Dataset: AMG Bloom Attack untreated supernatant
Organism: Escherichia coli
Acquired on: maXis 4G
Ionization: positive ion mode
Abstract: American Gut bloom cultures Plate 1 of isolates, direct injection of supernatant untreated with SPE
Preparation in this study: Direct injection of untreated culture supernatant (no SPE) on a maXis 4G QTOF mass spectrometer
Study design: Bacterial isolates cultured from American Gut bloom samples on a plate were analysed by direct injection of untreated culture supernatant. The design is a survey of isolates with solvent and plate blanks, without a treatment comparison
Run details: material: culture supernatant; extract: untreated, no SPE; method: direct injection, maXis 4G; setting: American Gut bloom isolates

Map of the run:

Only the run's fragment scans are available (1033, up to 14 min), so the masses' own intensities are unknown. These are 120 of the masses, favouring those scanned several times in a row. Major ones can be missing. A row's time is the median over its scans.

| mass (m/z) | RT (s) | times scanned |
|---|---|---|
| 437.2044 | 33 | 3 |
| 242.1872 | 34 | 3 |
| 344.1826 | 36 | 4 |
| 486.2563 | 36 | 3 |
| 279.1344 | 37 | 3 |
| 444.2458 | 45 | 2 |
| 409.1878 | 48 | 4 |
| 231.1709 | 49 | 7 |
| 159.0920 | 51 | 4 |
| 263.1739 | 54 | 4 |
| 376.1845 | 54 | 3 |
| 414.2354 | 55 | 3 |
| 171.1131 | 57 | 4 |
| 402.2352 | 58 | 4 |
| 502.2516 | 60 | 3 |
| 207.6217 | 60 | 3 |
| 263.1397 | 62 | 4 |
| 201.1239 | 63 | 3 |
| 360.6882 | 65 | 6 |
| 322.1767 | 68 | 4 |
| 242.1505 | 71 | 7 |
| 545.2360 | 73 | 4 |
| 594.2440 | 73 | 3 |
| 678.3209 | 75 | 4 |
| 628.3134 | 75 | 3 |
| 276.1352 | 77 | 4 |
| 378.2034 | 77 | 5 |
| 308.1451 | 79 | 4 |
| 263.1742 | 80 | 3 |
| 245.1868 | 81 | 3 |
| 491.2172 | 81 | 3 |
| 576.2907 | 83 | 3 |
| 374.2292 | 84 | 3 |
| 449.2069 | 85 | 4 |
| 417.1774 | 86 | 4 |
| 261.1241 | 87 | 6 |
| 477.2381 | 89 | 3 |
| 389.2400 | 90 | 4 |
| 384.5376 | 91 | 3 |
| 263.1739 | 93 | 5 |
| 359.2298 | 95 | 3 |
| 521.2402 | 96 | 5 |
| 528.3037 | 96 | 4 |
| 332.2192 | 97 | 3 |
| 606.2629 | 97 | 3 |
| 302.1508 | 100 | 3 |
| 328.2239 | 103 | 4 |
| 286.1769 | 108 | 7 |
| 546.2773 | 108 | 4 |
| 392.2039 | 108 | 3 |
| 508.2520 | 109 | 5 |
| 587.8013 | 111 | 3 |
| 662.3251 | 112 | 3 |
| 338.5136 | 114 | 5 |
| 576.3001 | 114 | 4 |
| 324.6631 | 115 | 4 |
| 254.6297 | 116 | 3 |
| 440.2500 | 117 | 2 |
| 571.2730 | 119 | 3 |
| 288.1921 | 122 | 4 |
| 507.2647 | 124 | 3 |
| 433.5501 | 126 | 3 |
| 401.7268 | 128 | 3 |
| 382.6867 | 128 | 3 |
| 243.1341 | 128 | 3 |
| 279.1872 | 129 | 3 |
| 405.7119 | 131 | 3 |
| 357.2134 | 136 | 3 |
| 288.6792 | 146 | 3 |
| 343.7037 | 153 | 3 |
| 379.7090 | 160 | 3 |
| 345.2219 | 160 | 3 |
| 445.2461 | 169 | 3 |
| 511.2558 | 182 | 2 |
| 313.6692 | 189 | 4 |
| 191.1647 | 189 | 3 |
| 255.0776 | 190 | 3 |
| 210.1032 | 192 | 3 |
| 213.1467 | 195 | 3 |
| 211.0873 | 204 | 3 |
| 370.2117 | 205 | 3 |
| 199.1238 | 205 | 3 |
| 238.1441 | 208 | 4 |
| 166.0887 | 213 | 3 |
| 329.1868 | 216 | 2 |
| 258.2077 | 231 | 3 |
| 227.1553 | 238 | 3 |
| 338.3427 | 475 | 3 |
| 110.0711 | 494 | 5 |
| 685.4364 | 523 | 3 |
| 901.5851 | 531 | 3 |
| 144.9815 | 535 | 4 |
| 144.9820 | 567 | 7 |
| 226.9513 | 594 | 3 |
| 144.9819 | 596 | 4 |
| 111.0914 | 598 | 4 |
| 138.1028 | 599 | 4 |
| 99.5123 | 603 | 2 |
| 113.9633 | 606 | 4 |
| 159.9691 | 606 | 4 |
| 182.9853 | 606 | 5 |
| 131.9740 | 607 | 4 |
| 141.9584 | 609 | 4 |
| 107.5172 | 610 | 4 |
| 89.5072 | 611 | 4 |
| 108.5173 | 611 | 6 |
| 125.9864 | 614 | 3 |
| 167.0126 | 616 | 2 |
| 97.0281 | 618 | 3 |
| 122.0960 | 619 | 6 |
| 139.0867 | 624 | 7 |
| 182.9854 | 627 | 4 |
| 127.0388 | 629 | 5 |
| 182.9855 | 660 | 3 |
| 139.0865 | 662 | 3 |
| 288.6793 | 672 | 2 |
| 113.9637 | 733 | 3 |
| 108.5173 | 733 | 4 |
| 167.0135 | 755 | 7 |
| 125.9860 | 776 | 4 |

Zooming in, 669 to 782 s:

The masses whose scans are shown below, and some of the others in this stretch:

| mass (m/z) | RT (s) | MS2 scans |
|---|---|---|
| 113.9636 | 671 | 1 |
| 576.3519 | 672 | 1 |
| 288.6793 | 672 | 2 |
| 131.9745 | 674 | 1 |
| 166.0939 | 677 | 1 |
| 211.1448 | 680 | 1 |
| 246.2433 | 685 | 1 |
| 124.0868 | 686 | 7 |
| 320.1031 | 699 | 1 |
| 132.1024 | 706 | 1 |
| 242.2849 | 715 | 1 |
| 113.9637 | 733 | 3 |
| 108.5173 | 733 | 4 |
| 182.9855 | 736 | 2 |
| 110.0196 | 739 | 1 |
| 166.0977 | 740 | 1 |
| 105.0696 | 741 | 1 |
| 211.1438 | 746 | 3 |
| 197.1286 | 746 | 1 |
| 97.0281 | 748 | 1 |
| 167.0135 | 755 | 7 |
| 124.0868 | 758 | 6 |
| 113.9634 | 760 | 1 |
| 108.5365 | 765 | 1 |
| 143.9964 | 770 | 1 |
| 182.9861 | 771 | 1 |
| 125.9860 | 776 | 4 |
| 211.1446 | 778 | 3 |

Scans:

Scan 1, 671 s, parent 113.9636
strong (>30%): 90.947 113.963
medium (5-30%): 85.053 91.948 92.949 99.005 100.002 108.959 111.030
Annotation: Reads as inorganic or metal-containing ion. Estimated probability 0.80.

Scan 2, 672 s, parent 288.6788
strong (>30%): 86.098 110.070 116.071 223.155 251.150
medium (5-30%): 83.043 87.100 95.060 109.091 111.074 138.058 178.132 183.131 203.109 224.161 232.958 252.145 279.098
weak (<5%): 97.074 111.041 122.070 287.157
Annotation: Formula: undetermined. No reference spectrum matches.

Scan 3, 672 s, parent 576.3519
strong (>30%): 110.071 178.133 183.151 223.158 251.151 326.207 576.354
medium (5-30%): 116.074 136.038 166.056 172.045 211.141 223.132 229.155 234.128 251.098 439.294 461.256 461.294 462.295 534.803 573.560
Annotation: Best ion formula, uncertain: C28H46N7O6+. Estimated probability 0.83.
Annotated peaks: 576.354: precursor; 462.295: C25H40N3O5+; 461.294: C19H39N7O6+•; 461.256: C27H33N4O3+; 251.098: C7H15N4O6+; 234.128: C17H16N+; 229.155: C11H21N2O3+; 223.158: C13H21NO2+•; 223.132: C13H19O3+; 211.141: C6H19N4O4+; 136.038: C5H4N4O+•; 110.071: C5H8N3+
Structure candidates for C28H45N7O6 [M+H]+, most likely first: CC(C)CC(NC(=O)C1CCCN1C(=O)C(CC(C)C)NC(=O)C(N)Cc1cnc[nH]1)C(=O)N1CCCC1C(=O)O, p=0.16; CCC(C)C(NC(=O)C1CCCN1C(=O)C(NC(=O)C(N)Cc1cnc[nH]1)C(C)CC)C(=O)N1CCCC1C(=O)O (in silico), p=0.05; CC(C)CC(N)C(=O)NC(Cc1cnc[nH]1)C(=O)N1CCCC1C(=O)NC(CC(C)C)C(=O)N1CCCC1C(=O)O (in silico), p=0.05; none of these, p=0.74

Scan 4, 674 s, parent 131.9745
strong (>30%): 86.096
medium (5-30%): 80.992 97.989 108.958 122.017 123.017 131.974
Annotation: Reads as iron adduct ion (FeC2H6NO2+). A better scan would help confirm this. Estimated probability 0.92.

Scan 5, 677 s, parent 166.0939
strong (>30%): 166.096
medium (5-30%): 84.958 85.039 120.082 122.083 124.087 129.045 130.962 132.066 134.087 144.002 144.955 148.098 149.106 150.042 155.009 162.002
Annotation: Fragments with one fitting formula: 85.039 C3H5N2O+. Formula: undetermined. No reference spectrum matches.

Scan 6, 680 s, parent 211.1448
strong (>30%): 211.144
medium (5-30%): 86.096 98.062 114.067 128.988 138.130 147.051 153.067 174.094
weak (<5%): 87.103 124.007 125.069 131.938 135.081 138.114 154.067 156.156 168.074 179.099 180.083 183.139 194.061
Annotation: C11H19N2O2+; most likely C11H18N2O2 as [M+H]+. No structure assigned.

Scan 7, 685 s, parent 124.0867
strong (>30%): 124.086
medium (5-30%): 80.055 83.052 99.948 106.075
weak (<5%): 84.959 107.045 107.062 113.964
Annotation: Composition C6H10N3+; not identified further. A better scan would help confirm this.

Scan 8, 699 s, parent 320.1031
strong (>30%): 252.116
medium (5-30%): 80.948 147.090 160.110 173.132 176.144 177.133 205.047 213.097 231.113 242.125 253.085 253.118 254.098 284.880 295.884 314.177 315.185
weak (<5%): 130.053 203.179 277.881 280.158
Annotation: C15H20ClNNaO3+; most likely C15H20ClNO3 as [M+Na]+. No structure assigned. A better scan would help confirm this. Estimated probability 0.83.
Annotated peaks: 252.116: C14H19ClNO+ (CHNaO2 lost); 176.144: C12H18N+; 173.132: C13H17+; 160.110: C9H15NNa+

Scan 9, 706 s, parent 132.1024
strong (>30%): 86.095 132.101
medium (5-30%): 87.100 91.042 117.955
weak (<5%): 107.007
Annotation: Composition C6H14NO2+; not identified further.

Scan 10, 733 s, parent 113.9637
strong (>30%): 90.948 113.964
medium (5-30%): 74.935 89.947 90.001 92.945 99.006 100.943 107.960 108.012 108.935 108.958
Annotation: Reads as inorganic or metal-containing ion. Estimated probability 0.80.

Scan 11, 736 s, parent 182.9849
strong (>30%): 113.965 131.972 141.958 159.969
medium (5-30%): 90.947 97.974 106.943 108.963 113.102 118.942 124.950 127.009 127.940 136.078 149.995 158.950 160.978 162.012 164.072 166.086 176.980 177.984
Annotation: Reads as inorganic or metal-containing ion. A better scan would help confirm this. Estimated probability 0.76.

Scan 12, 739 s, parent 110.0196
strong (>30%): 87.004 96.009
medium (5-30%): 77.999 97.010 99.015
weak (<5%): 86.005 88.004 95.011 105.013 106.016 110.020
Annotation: Reads as inorganic or metal-containing ion. Estimated probability 0.81.

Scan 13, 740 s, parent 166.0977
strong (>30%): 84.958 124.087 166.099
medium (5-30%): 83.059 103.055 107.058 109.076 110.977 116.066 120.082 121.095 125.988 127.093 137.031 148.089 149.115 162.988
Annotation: Mass differences fit C2H2O to 124.087. Fragments with one fitting formula: 109.076 C6H9N2+. Formula: undetermined. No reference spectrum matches.

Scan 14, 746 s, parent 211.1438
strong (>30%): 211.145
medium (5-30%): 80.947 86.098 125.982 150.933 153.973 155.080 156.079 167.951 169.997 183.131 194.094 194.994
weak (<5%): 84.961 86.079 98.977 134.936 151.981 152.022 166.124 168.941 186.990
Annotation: Best ion formula, uncertain: C11H19N2O2+. A better scan would help confirm this.

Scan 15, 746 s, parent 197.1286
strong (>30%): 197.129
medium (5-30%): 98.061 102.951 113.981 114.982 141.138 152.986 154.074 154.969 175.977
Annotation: Best ion formula, uncertain: C10H17N2O2+.

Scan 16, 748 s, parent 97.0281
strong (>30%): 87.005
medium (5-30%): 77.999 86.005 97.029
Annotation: Best ion formula, uncertain: C5H5O2+. A better scan would help confirm this. Much of the strong signal is not assigned to this ion.

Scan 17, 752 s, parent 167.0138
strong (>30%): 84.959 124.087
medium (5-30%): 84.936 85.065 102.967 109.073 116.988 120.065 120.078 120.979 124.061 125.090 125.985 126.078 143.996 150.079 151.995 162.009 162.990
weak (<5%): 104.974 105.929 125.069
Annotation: Reads as calcium adduct ion (CaC5H7N2O2+). Estimated probability 0.89.

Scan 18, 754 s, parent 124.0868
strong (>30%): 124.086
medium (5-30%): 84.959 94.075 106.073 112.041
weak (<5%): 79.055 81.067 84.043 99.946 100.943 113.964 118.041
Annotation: Mass differences fit CH2O to 94.075. Fragments with one fitting formula: 79.055 C6H7+. Formula: undetermined. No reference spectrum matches.

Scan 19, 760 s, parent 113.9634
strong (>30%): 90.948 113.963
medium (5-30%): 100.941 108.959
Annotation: Reads as iron adduct ion (FeC2H4NO+). A better scan would help confirm this. Estimated probability 0.93.

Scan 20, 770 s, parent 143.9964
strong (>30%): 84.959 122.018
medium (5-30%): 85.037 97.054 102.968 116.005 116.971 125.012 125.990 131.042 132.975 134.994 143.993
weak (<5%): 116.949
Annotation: Reads as inorganic or metal-containing ion. Estimated probability 0.80.

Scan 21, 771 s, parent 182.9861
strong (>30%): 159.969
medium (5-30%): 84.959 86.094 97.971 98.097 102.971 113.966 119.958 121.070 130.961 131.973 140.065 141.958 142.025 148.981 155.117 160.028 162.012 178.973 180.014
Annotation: Reads as inorganic or metal-containing ion. A better scan would help confirm this. Estimated probability 0.73.

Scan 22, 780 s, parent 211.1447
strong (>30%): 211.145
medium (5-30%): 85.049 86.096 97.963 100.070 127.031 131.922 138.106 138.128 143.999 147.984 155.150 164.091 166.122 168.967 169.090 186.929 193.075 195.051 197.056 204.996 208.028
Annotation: C11H19N2O2+; most likely C11H18N2O2 as [M+H]+. No structure assigned.

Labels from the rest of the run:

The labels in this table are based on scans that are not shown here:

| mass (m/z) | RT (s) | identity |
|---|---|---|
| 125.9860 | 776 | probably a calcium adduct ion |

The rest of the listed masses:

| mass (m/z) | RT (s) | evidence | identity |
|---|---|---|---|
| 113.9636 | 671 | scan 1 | probably an inorganic or metal-containing ion |
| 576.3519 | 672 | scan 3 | tentatively C28H46N7O6+ |
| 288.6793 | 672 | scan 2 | not assigned |
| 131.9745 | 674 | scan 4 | probably an iron adduct ion |
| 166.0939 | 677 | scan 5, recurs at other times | not assigned (perhaps background, or a peak's tail) |
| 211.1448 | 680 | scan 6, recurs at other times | probably C11H18N2O2 [M+H]+ (perhaps background, or a peak's tail) |
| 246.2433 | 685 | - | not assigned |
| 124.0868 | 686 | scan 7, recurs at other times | probably C6H10N3+ (perhaps background, or a peak's tail) |
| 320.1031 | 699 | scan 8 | probably C15H20ClNO3 [M+Na]+ |
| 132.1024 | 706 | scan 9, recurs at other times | probably C6H14NO2+ (perhaps background, or a peak's tail) |
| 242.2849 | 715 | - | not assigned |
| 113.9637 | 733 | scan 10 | probably an inorganic or metal-containing ion |
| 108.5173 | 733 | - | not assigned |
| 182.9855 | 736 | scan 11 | probably an inorganic or metal-containing ion |
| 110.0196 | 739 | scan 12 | probably an inorganic or metal-containing ion |
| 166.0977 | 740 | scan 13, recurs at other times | not assigned (perhaps background, or a peak's tail) |
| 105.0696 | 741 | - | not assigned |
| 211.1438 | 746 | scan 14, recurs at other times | tentatively C11H19N2O2+ (perhaps background, or a peak's tail) |
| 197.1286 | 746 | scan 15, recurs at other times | tentatively C10H17N2O2+ (perhaps background, or a peak's tail) |
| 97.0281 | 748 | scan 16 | tentatively C5H5O2+ (the spectrum may be mixed) |
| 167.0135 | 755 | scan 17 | probably a calcium adduct ion |
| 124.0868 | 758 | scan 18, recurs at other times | not assigned (perhaps background, or a peak's tail) |
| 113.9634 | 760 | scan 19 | probably an iron adduct ion |
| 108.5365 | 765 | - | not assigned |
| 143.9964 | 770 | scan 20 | probably an inorganic or metal-containing ion |
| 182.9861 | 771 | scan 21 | probably an inorganic or metal-containing ion |
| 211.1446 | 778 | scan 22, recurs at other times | probably C11H18N2O2 [M+H]+ (perhaps background, or a peak's tail) |